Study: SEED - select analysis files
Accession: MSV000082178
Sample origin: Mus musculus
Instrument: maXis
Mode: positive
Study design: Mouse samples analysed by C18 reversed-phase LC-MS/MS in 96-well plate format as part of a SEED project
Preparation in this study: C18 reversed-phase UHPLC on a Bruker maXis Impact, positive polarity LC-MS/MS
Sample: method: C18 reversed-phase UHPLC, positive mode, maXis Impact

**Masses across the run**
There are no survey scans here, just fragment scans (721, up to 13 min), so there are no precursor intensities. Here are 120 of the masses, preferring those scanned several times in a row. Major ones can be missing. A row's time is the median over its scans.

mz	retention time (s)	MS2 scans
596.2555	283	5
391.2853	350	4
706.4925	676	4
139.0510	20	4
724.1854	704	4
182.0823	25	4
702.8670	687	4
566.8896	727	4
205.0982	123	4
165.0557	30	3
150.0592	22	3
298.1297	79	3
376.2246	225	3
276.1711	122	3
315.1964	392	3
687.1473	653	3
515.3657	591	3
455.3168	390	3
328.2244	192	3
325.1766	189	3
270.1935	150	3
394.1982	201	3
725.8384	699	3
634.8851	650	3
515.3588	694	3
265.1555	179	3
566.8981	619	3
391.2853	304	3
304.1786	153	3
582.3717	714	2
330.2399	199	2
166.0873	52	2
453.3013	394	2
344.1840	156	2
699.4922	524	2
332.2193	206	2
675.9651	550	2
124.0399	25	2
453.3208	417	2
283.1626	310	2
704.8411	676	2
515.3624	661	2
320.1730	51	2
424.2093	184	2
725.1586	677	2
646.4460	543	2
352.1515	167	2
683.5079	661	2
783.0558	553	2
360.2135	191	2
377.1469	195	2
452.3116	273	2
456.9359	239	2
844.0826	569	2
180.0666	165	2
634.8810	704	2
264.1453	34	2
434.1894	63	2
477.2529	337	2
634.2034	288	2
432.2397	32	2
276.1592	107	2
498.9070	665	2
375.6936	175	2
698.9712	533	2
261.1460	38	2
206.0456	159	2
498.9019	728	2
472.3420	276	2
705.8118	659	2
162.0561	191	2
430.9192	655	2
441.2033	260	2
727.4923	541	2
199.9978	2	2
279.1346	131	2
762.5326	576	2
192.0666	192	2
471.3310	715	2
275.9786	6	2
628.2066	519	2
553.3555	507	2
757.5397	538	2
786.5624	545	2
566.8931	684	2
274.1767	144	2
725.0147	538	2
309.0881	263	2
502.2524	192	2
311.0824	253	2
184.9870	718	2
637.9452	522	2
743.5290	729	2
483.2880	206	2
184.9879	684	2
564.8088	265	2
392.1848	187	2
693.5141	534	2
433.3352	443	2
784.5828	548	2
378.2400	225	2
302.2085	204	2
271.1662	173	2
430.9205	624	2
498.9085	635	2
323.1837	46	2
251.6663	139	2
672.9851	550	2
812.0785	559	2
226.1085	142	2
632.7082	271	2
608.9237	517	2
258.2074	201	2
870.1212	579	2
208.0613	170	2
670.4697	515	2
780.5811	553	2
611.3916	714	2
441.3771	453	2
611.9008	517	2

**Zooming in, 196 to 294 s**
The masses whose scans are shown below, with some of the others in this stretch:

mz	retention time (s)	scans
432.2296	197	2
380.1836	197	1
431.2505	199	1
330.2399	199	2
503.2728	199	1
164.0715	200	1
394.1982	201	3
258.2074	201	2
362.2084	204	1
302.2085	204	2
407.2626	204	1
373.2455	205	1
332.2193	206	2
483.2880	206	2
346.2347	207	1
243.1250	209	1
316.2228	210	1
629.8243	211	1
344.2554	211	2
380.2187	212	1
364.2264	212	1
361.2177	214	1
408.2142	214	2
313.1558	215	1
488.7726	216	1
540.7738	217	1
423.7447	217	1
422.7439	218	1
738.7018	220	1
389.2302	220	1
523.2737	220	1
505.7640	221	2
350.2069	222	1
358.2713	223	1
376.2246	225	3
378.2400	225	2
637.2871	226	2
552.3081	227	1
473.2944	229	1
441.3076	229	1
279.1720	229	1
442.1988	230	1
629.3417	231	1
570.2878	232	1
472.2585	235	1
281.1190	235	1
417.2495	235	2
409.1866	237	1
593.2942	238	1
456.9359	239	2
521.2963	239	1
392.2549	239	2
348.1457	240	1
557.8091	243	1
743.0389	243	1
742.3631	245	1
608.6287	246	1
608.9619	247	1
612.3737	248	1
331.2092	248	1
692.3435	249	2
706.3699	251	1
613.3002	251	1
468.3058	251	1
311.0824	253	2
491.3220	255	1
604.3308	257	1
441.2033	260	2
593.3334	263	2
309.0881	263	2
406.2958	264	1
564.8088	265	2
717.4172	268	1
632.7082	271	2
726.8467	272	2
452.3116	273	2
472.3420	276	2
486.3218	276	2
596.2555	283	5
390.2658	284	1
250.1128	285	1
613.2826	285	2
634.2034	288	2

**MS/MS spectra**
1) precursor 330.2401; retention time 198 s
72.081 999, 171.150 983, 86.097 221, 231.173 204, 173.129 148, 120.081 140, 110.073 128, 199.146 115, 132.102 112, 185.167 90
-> Likely formula C16H31N3O4 ([M+H]+, ion C16H32N3O4+).
Possible structures for C16H31N3O4 [M+H]+ (probability): 29% Val-Val-Leu, CC(C)CC(NC(=O)C(NC(=O)C(N)C(C)C)C(C)C)C(=O)O; 18% Val-Val-Ile, CCC(C)C(NC(=O)C(NC(=O)C(N)C(C)C)C(C)C)C(=O)O; 53% not listed
Peaks: 231.173 C11H23N2O3+ loss of C5H9NO; 199.146 C10H19N2O2+; 185.167 C10H21N2O+; 173.129 C8H17N2O2+; 171.150 C9H19N2O+; 132.102 C6H14NO2+; 120.081 C8H10N+; 110.073 C5H8N3+; 86.097 C5H12N+; 72.081 C4H10N+

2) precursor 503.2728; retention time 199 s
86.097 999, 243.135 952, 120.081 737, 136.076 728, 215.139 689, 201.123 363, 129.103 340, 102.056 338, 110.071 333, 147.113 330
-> Ion formula probably C22H39N4O9+.
Possible structures for C22H38N4O9 [M+H]+ (probability): 13% CC(C)CC(N)C(=O)NC(CCC(=O)O)C(=O)NC(CCC(=O)O)C(=O)NC(CC(C)C)C(=O)O; 87% not listed
Peaks: 243.135 C11H19N2O4+; 215.139 C10H19N2O3+; 201.123 C9H17N2O3+; 147.113 C6H15N2O2+; 136.076 C8H10NO+; 129.103 C6H13N2O+; 120.081 C8H10N+; 110.071 C5H8N3+; 102.056 C4H8NO2+; 86.097 C5H12N+

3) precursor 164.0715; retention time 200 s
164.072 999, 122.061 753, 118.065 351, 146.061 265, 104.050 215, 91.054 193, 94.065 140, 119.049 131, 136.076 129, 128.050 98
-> Likely formula C9H9NO2 ([M+H]+, ion C9H10NO2+).
Possible structures for C9H9NO2 [M+H]+ (probability): 25% O=C1CCc2cccc(O)c2N1; 11% 5-hydroxy-3,4-dihydro-2(1h)-quinolinone, O=C1CCc2c(O)cccc2N1; 6% O=C1CCc2cc(O)ccc2N1; 58% not listed
Peaks: 164.072 C9H10NO2+ (precursor); 146.061 C9H8NO+ loss of H2O; 136.076 C8H10NO+ loss of CO; 128.050 C9H6N+ loss of 2 H2O; 122.061 C7H8NO+ loss of C2H2O; 119.049 C8H7O+ loss of CH3NO; 118.065 C8H8N+ loss of CH2O2; 104.050 C7H6N+ loss of C2H4O2; 94.065 C6H8N+ loss of C3H2O2; 91.054 C7H7+ loss of C2H3NO2

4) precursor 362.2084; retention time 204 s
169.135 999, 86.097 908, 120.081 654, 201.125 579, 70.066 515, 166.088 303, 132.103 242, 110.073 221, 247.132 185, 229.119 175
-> Likely formula C19H27N3O4 ([M+H]+, ion C19H28N3O4+).
Possible structures for C19H27N3O4 [M+H]+ (probability): 11% Val-Phe-Pro, CC(C)C(N)C(=O)NC(Cc1ccccc1)C(=O)N1CCCC1C(=O)O; 89% not listed
Peaks: 229.119 C10H17N2O4+; 201.125 C9H17N2O3+; 169.135 C9H17N2O+; 166.088 C9H12NO2+; 132.103 C6H14NO2+; 120.081 C8H10N+; 110.073 C5H8N3+; 86.097 C5H12N+; 70.066 C4H8N+

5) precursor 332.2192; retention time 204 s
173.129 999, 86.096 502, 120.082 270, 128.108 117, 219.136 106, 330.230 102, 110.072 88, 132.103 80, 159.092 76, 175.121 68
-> Likely formula C15H29N3O5 ([M+H]+, ion C15H30N3O5+). This scan alone may not settle the call.
Peaks: 219.136 C9H19N2O4+; 173.129 C8H17N2O2+; 159.092 C10H11N2+; 132.103 C6H14NO2+; 128.108 C7H14NO+; 120.082 C8H10N+; 110.072 C5H8N3+; 86.096 C5H12N+

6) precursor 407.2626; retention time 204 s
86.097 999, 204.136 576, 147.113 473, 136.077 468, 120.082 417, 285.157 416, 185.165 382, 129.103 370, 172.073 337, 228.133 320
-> Possibly a dimer of the ion at 204.136. Fragments with one fitting formula: 120.082 C8H10N+, 86.097 C5H12N+.

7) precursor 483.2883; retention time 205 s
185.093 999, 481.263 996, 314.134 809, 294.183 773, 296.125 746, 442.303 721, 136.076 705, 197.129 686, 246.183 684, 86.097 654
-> Fragments with one fitting formula: 86.097 C5H12N+.

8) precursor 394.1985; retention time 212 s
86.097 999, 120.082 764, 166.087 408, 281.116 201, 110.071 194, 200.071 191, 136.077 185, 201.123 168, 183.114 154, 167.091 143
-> Likely formula C19H27N3O6 ([M+H]+, ion C19H28N3O6+).
Peaks: 281.116 C13H17N2O5+; 201.123 C9H17N2O3+; 200.071 C12H10NO2+; 183.114 C9H15N2O2+; 166.087 C9H12NO2+; 136.077 C8H10NO+; 120.082 C8H10N+; 110.071 C5H8N3+; 86.097 C5H12N+

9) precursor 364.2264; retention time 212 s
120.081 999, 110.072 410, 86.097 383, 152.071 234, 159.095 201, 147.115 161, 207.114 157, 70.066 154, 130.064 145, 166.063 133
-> Likely formula C19H29N3O4 ([M+H]+, ion C19H30N3O4+). This scan alone may not settle the call.
Possible structures for C19H29N3O4 [M+H]+ (probability): 11% Phe-Val-Val, CC(C)C(NC(=O)C(NC(=O)C(N)Cc1ccccc1)C(C)C)C(=O)O; 4% Val-Phe-Val, CC(C)C(N)C(=O)NC(Cc1ccccc1)C(=O)NC(C(=O)O)C(C)C; 85% not listed
Peaks: 207.114 C11H15N2O2+; 152.071 C8H10NO2+; 120.081 C8H10N+; 110.072 C5H8N3+; 86.097 C5H12N+; 70.066 C4H8N+

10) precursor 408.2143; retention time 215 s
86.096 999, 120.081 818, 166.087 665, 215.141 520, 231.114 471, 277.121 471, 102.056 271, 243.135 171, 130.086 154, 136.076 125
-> Likely formula C20H29N3O6 ([M+H]+, ion C20H30N3O6+).
Possible structures for C20H29N3O6 [M+H]+ (probability): 17% Ile-Glu-Phe, CCC(C)C(N)C(=O)NC(CCC(=O)O)C(=O)NC(Cc1ccccc1)C(=O)O; 13% Leu-Glu-Phe, CC(C)CC(N)C(=O)NC(CCC(=O)O)C(=O)NC(Cc1ccccc1)C(=O)O; 70% not listed
Peaks: 277.121 C14H17N2O4+; 243.135 C11H19N2O4+; 231.114 C13H15N2O2+; 215.141 C10H19N2O3+; 166.087 C9H12NO2+; 136.076 C8H10NO+; 130.086 C6H12NO2+; 120.081 C8H10N+; 102.056 C4H8NO2+; 86.096 C5H12N+

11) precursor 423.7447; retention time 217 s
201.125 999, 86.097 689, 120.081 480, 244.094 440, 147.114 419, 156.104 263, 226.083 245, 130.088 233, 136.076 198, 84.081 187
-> Fragments with one fitting formula: 156.104 C8H14NO2+, 130.088 C6H12NO2+, 120.081 C8H10N+, 86.097 C5H12N+, 84.081 C5H10N+.

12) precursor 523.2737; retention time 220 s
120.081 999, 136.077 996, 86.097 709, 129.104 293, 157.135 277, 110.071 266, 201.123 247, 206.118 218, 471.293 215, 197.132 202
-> Fragments with one fitting formula: 129.104 C6H13N2O+, 120.081 C8H10N+, 86.097 C5H12N+.

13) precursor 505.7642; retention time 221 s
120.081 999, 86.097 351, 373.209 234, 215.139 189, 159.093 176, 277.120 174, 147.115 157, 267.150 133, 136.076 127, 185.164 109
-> Fragments with one fitting formula: 120.081 C8H10N+, 86.097 C5H12N+.

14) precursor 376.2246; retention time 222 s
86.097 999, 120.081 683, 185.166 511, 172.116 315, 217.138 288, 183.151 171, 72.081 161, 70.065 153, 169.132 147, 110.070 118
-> Ion formula probably C20H30N3O4+. This ion alone may not settle the call.
Peaks: 185.166 C10H21N2O+; 183.151 C10H19N2O+; 120.081 C8H10N+; 86.097 C5H12N+; 72.081 C4H10N+; 70.065 C4H8N+

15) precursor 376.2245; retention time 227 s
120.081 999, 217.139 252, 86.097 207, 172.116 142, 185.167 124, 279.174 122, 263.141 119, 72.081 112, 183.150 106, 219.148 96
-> Fragments with one fitting formula: 120.081 C8H10N+, 86.097 C5H12N+, 72.081 C4H10N+.

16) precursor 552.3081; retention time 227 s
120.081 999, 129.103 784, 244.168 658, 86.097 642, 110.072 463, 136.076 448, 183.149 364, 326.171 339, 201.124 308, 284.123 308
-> Fragments with one fitting formula: 120.081 C8H10N+, 86.097 C5H12N+.

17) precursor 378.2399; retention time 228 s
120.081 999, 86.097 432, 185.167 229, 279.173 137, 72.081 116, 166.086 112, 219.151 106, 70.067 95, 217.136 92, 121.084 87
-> Likely formula C20H31N3O4 ([M+H]+, ion C20H32N3O4+).
Possible structures for C20H31N3O4 [M+H]+ (probability): 19% Val-Leu-Phe, CC(C)CC(NC(=O)C(N)C(C)C)C(=O)NC(Cc1ccccc1)C(=O)O; 8% Val-Ile-Phe, CCC(C)C(NC(=O)C(N)C(C)C)C(=O)NC(Cc1ccccc1)C(=O)O; 73% not listed
Peaks: 279.173 C15H23N2O3+ loss of C5H9NO; 219.151 C13H19N2O+; 185.167 C10H21N2O+; 166.086 C9H12NO2+; 120.081 C8H10N+; 86.097 C5H12N+; 72.081 C4H10N+

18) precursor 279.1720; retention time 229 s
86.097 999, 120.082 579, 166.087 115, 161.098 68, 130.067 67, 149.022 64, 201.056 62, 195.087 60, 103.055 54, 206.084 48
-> Ion formula C15H23N2O3+; adduct and structure open. May be an in-source fragment.
Peaks: 166.087 C9H12NO2+; 161.098 C11H13O+; 130.067 C9H8N+; 120.082 C8H10N+; 103.055 C8H7+; 86.097 C5H12N+

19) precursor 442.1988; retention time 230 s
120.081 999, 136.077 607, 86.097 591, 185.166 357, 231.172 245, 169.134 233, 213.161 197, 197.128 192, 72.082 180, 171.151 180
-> Fragments with one fitting formula: 120.081 C8H10N+, 86.097 C5H12N+, 72.082 C4H10N+. Formula candidates: C23H28N3O6+, score 0.18.

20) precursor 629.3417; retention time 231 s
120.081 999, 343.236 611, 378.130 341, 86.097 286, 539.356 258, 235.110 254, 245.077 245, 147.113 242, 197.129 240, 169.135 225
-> Fragments with one fitting formula: 169.135 C9H17N2O+, 120.081 C8H10N+, 86.097 C5H12N+.

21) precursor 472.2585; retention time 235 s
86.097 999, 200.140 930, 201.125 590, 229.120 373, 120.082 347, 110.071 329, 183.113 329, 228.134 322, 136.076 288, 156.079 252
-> Fragments with one fitting formula: 120.082 C8H10N+, 86.097 C5H12N+.

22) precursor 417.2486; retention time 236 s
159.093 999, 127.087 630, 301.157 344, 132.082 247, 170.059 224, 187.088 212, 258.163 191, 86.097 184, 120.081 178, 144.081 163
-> Likely formula C22H32N4O4 ([M+H]+, ion C22H33N4O4+). Likely class: Polypeptides.
Possible structures for C22H32N4O4 [M+H]+ (probability): 8% CC(C)CC(NC(=O)C(Cc1c[nH]c2ccccc12)NC(=O)C(N)C(C)C)C(=O)O; 5% CCC(C)C(NC(=O)C(Cc1c[nH]c2ccccc12)NC(=O)C(N)C(C)C)C(=O)O; 87% not listed
Peaks: 301.157 C17H21N2O3+; 187.088 C11H11N2O+; 159.093 C10H11N2+; 144.081 C10H10N+; 132.082 C9H10N+; 127.087 C6H11N2O+; 120.081 C8H10N+; 86.097 C5H12N+

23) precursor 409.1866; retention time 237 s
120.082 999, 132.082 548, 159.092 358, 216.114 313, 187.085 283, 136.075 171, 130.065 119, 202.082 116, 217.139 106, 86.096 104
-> [M+H]+ of C22H24N4O4; probably NCC(=O)NC(Cc1c[nH]c2ccccc12)C(=O)NC(Cc1ccccc1)C(=O)O or a near isomer.
Peaks: 216.114 C12H14N3O+; 202.082 C7H12N3O4+; 159.092 C10H11N2+; 136.075 C8H10NO+; 132.082 C9H10N+; 130.065 C9H8N+; 120.082 C8H10N+; 86.096 C5H12N+

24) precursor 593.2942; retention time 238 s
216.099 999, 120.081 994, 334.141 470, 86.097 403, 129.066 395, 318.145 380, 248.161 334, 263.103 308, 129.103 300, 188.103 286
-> Fragments with one fitting formula: 120.081 C8H10N+, 86.097 C5H12N+.

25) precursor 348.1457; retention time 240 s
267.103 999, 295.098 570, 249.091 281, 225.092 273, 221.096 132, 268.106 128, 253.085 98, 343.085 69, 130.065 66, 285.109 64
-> Likely formula C18H18O6 ([M+NH4]+, ion C18H22NO6+).
Peaks: 295.098 C18H15O4+ loss of 2 H2O + NH3; 267.103 C17H15O3+; 249.091 C17H13O2+; 225.092 C15H13O2+; 221.096 C16H13O+

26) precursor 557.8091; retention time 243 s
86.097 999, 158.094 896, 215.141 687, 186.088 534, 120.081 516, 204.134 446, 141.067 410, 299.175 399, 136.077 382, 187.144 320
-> Fragments with one fitting formula: 136.077 C8H10NO+, 120.081 C8H10N+, 86.097 C5H12N+.

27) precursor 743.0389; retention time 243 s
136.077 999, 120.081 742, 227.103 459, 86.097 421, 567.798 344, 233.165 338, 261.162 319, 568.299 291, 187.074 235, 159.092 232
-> Fragments with one fitting formula: 120.081 C8H10N+, 86.097 C5H12N+.

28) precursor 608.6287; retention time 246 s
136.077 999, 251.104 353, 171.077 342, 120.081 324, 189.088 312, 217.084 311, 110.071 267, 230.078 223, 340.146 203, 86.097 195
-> Fragments with one fitting formula: 120.081 C8H10N+, 86.097 C5H12N+.

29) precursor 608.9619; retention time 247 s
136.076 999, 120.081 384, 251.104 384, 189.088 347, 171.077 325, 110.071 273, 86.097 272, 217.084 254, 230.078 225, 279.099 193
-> Fragments with one fitting formula: 86.097 C5H12N+.

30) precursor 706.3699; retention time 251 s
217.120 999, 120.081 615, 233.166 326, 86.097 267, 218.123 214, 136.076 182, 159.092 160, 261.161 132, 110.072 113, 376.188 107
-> C43H49FN3O5+ fits the precursor's mass; [M+H]+ of C43H48FN3O5. Structure not assigned.
Peaks: 376.188 C19H26N3O5+; 217.120 C9H17N2O4+; 86.097 C5H12N+

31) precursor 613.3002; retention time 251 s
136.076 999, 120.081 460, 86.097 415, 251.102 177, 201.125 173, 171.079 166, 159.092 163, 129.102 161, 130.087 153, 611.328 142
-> Ion formula probably C30H41N6O8+.
Possible structures for C30H40N6O8 [M+H]+ (probability): 10% CC(C)CC(NC(=O)CNC(=O)C(Cc1ccccc1)NC(=O)C(CC(=O)O)NC(=O)C(N)Cc1ccc(O)cc1)C(N)=O; 90% not listed
Peaks: 201.125 C9H17N2O3+; 159.092 C10H11N2+; 136.076 C8H10NO+; 130.087 C6H12NO2+; 129.102 C6H13N2O+; 120.081 C8H10N+; 86.097 C5H12N+

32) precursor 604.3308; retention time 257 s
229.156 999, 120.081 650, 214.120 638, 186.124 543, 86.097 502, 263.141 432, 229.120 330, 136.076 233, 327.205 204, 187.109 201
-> Fragments with one fitting formula: 86.097 C5H12N+.

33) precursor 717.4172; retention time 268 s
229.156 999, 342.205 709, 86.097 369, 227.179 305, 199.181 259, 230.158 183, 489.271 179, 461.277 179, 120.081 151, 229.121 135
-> Likely formula C36H56N6O9 ([M+H]+, ion C36H57N6O9+). Likely class: Polypeptides.
Peaks: 342.205 C16H28N3O5+; 229.156 C11H21N2O3+; 227.179 C17H23+; 199.181 C11H23N2O+; 120.081 C8H10N+; 86.097 C5H12N+

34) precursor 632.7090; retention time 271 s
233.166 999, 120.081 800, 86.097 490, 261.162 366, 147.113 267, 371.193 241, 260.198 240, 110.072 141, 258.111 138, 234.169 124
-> Fragments with one fitting formula: 86.097 C5H12N+.

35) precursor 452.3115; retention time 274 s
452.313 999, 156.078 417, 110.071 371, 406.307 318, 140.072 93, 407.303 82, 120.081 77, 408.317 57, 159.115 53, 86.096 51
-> Ion formula probably C24H42N3O5+.
Possible structures for C24H41N3O5 [M+H]+ (probability): 22% O=C(O)CCCCCCCCCCCCCCCCC(=O)NC(Cc1cnc[nH]1)C(=O)O (in silico); 78% not listed
Peaks: 452.313 C24H42N3O5+ (precursor); 406.307 C23H40N3O3+ loss of CH2O2; 156.078 C6H10N3O2+; 140.072 C7H10NO2+; 120.081 C8H10N+; 110.071 C5H8N3+; 86.096 C5H12N+

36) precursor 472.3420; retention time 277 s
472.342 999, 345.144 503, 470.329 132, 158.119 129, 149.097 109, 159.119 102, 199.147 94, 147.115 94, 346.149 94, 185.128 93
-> Unknown.

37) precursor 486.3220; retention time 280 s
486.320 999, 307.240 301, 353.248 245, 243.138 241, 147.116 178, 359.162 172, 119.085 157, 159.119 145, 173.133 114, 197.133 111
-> Ion formula probably C29H44NO5+. This scan alone may not settle the call.
Peaks: 486.320 C29H44NO5+ (precursor); 353.248 C24H33O2+; 243.138 C16H19O2+; 197.133 C15H17+; 173.133 C13H17+; 159.119 C12H15+; 147.116 C11H15+

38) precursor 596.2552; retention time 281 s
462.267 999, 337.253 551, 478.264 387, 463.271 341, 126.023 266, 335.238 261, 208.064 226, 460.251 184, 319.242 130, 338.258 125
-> [M+H]+ of C26H45NO10S2; a weak lead is 3-Sulfocholyltaurine, CC(CCC(=O)NCCS(=O)(=O)O)C1CCC2C3C(O)CC4CC(OS(=O)(=O)O)CCC4(C)C3CC(O)C12C or something close to it. Likely class: Steroids and steroid derivatives.
Possible structures for C26H45NO10S2 [M+H]+ (probability): 40% 3-Sulfocholyltaurine, CC(CCC(=O)NCCS(=O)(=O)O)C1CCC2C3C(O)CC4CC(OS(=O)(=O)O)CCC4(C)C3CC(O)C12C; 13% CC(CCC(=O)NCCS(=O)(=O)O)C1CCC2C3C(OS(=O)(=O)O)CC4CC(O)CCC4(C)C3CC(O)C12C; 6% CC(CCC(=O)NCCS(=O)(=O)O)C1CCC2C3C(OS(=O)(=O)O)C(O)C4CC(O)CCC4(C)C3CCC12C; 41% not listed
Peaks: 478.264 C22H40NO10+; 337.253 C24H33O+; 335.238 C24H31O+; 319.242 C24H31+; 208.064 C7H14NO4S+; 126.023 C2H8NO3S+

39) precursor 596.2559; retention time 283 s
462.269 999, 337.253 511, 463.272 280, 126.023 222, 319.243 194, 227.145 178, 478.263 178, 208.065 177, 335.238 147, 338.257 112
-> [M+H]+ of C26H45NO10S2; a weak lead is 3-Sulfocholyltaurine, CC(CCC(=O)NCCS(=O)(=O)O)C1CCC2C3C(O)CC4CC(OS(=O)(=O)O)CCC4(C)C3CC(O)C12C or something close to it.
Possible structures for C26H45NO10S2 [M+H]+ (probability): 40% 3-Sulfocholyltaurine, CC(CCC(=O)NCCS(=O)(=O)O)C1CCC2C3C(O)CC4CC(OS(=O)(=O)O)CCC4(C)C3CC(O)C12C; 13% CC(CCC(=O)NCCS(=O)(=O)O)C1CCC2C3C(OS(=O)(=O)O)CC4CC(O)CCC4(C)C3CC(O)C12C; 6% CC(CCC(=O)NCCS(=O)(=O)O)C1CCC2C3C(OS(=O)(=O)O)C(O)C4CC(O)CCC4(C)C3CCC12C; 41% not listed
Peaks: 462.269 C22H40NO9+; 337.253 C24H33O+; 335.238 C24H31O+; 319.243 C24H31+; 227.145 C16H19O+; 208.065 C7H14NO4S+; 126.023 C2H8NO3S+

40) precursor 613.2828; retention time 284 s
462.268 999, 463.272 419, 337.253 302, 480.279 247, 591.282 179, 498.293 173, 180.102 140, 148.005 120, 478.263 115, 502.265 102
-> Appears at about the same time as scan 38, and together they fit one molecule, C26H45NO10S2, as [M+H]+ there and [M+NH4]+ here. The ion is then C26H49N2O10S2+.
Possible structures for C26H45NO10S2 [M+NH4]+ (probability): 41% 3-Sulfocholyltaurine, CC(CCC(=O)NCCS(=O)(=O)O)C1CCC2C3C(O)CC4CC(OS(=O)(=O)O)CCC4(C)C3CC(O)C12C; 6% CC(CCC(=O)NCCS(=O)(=O)O)C1CCC2C3C(OS(=O)(=O)O)CC4CC(O)CCC4(C)C3CC(O)C12C; 53% not listed
Peaks: 498.293 C23H48NO6S2+; 480.279 C22H42NO10+; 462.268 C22H40NO9+; 180.102 C10H14NO2+

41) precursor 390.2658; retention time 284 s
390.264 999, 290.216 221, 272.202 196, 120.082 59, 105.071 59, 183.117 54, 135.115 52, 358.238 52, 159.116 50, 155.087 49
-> Ion formula probably C23H36NO4+.
Possible structures for C23H35NO4 [M+H]+ (probability): 10% CC(C)(C)CCC1CC(C(Cc2ccccc2)NC(=O)OC(C)(C)C)OC1=O; 90% not listed
Peaks: 390.264 C23H36NO4+ (precursor); 358.238 C22H32NO3+ loss of CH4O; 272.202 C18H26NO+; 183.117 C14H15+; 159.116 C12H15+; 155.087 C12H11+; 120.082 C8H10N+; 105.071 C8H9+

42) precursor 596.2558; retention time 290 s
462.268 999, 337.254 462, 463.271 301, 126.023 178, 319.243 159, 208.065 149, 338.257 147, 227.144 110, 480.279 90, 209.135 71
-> [M+H]+ of C26H45NO10S2; a weak lead is 3-Sulfocholyltaurine, CC(CCC(=O)NCCS(=O)(=O)O)C1CCC2C3C(O)CC4CC(OS(=O)(=O)O)CCC4(C)C3CC(O)C12C or something close to it. Likely class: Steroids and steroid derivatives.
Possible structures for C26H45NO10S2 [M+H]+ (probability): 40% 3-Sulfocholyltaurine, CC(CCC(=O)NCCS(=O)(=O)O)C1CCC2C3C(O)CC4CC(OS(=O)(=O)O)CCC4(C)C3CC(O)C12C; 13% CC(CCC(=O)NCCS(=O)(=O)O)C1CCC2C3C(OS(=O)(=O)O)CC4CC(O)CCC4(C)C3CC(O)C12C; 6% CC(CCC(=O)NCCS(=O)(=O)O)C1CCC2C3C(OS(=O)(=O)O)C(O)C4CC(O)CCC4(C)C3CCC12C; 41% not listed
Peaks: 337.254 C24H33O+; 319.243 C24H31+; 227.144 C16H19O+; 208.065 C7H14NO4S+; 126.023 C2H8NO3S+

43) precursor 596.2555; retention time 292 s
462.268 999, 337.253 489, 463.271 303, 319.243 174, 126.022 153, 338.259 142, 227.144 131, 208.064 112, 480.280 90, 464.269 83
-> [M+H]+ of C26H45NO10S2; a weak lead is 3-Sulfocholyltaurine, CC(CCC(=O)NCCS(=O)(=O)O)C1CCC2C3C(O)CC4CC(OS(=O)(=O)O)CCC4(C)C3CC(O)C12C or something close to it. Likely class: Steroids and steroid derivatives.
Possible structures for C26H45NO10S2 [M+H]+ (probability): 40% 3-Sulfocholyltaurine, CC(CCC(=O)NCCS(=O)(=O)O)C1CCC2C3C(O)CC4CC(OS(=O)(=O)O)CCC4(C)C3CC(O)C12C; 13% CC(CCC(=O)NCCS(=O)(=O)O)C1CCC2C3C(OS(=O)(=O)O)CC4CC(O)CCC4(C)C3CC(O)C12C; 6% CC(CCC(=O)NCCS(=O)(=O)O)C1CCC2C3C(OS(=O)(=O)O)C(O)C4CC(O)CCC4(C)C3CCC12C; 41% not listed
Peaks: 337.253 C24H33O+; 319.243 C24H31+; 227.144 C16H19O+; 208.064 C7H14NO4S+; 126.022 C2H8NO3S+

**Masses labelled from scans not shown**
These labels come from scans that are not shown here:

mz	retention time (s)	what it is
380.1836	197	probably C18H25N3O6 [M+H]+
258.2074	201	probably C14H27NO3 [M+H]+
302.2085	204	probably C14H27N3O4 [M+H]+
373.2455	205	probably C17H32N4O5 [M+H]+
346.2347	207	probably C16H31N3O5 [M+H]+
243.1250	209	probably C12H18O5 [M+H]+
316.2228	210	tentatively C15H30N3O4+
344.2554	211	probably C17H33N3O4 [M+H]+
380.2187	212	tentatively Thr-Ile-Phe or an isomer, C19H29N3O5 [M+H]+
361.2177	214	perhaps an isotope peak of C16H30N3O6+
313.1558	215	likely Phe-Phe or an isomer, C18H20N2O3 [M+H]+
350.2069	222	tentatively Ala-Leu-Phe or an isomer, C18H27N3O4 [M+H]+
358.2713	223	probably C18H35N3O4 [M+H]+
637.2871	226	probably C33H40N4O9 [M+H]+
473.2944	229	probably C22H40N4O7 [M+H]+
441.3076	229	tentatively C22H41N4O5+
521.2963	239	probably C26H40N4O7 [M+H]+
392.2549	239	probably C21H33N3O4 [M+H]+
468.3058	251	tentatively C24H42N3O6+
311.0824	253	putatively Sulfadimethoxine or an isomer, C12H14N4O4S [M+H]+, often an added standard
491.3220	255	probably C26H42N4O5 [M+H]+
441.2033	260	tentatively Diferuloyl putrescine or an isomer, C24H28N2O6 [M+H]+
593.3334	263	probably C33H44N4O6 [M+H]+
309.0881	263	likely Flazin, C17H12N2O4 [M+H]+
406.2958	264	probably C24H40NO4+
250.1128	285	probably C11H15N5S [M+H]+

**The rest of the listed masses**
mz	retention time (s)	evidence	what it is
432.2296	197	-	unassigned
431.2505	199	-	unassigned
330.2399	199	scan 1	probably C16H31N3O4 [M+H]+
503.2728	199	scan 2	tentatively C22H39N4O9+
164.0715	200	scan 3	probably C9H9NO2 [M+H]+
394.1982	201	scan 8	probably C19H27N3O6 [M+H]+
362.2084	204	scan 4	probably C19H27N3O4 [M+H]+
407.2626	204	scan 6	unassigned
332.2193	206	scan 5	probably C15H29N3O5 [M+H]+
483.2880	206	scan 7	unassigned
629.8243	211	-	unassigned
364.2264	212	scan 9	probably C19H29N3O4 [M+H]+
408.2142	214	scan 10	probably C20H29N3O6 [M+H]+
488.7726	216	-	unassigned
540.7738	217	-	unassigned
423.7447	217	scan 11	unassigned
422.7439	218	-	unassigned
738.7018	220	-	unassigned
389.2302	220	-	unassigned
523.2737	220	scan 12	unassigned
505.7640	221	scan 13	unassigned
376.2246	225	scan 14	tentatively C20H30N3O4+
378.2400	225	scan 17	probably C20H31N3O4 [M+H]+
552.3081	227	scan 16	unassigned
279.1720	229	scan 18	C15H23N2O3+
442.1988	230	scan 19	unassigned
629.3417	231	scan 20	unassigned
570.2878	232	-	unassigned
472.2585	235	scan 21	unassigned
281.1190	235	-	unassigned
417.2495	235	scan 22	probably C22H32N4O4 [M+H]+
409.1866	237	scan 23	likely NCC(=O)NC(Cc1c[nH]c2ccccc12)C(=O)NC(Cc1ccccc1)C(=O)O or an isomer, C22H24N4O4 [M+H]+
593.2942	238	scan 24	unassigned
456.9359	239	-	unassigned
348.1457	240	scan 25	probably C18H18O6 [M+NH4]+
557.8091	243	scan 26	unassigned
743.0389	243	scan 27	unassigned
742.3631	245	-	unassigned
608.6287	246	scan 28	unassigned
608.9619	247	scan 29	unassigned
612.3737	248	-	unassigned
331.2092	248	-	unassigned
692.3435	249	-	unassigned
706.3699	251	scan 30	probably C43H48FN3O5 [M+H]+
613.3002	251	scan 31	tentatively C30H41N6O8+
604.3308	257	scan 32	unassigned
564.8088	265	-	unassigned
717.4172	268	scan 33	probably C36H56N6O9 [M+H]+
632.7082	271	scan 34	unassigned
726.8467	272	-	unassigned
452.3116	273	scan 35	tentatively C24H42N3O5+
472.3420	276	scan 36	unassigned
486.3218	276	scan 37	tentatively C29H44NO5+
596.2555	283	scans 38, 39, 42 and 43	tentatively 3-Sulfocholyltaurine or an isomer, C26H45NO10S2 [M+H]+
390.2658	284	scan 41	tentatively C23H36NO4+
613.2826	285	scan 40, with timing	probably [M+NH4]+ of the molecule that gives 596.2555 (tentatively 3-Sulfocholyltaurine or an isomer)
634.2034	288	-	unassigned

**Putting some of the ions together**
- At 283 s, 2 masses probably come from one molecule, tentatively 3-Sulfocholyltaurine or an isomer (C26H45NO10S2): 596.2555 [M+H]+ and 613.2826 [M+NH4]+.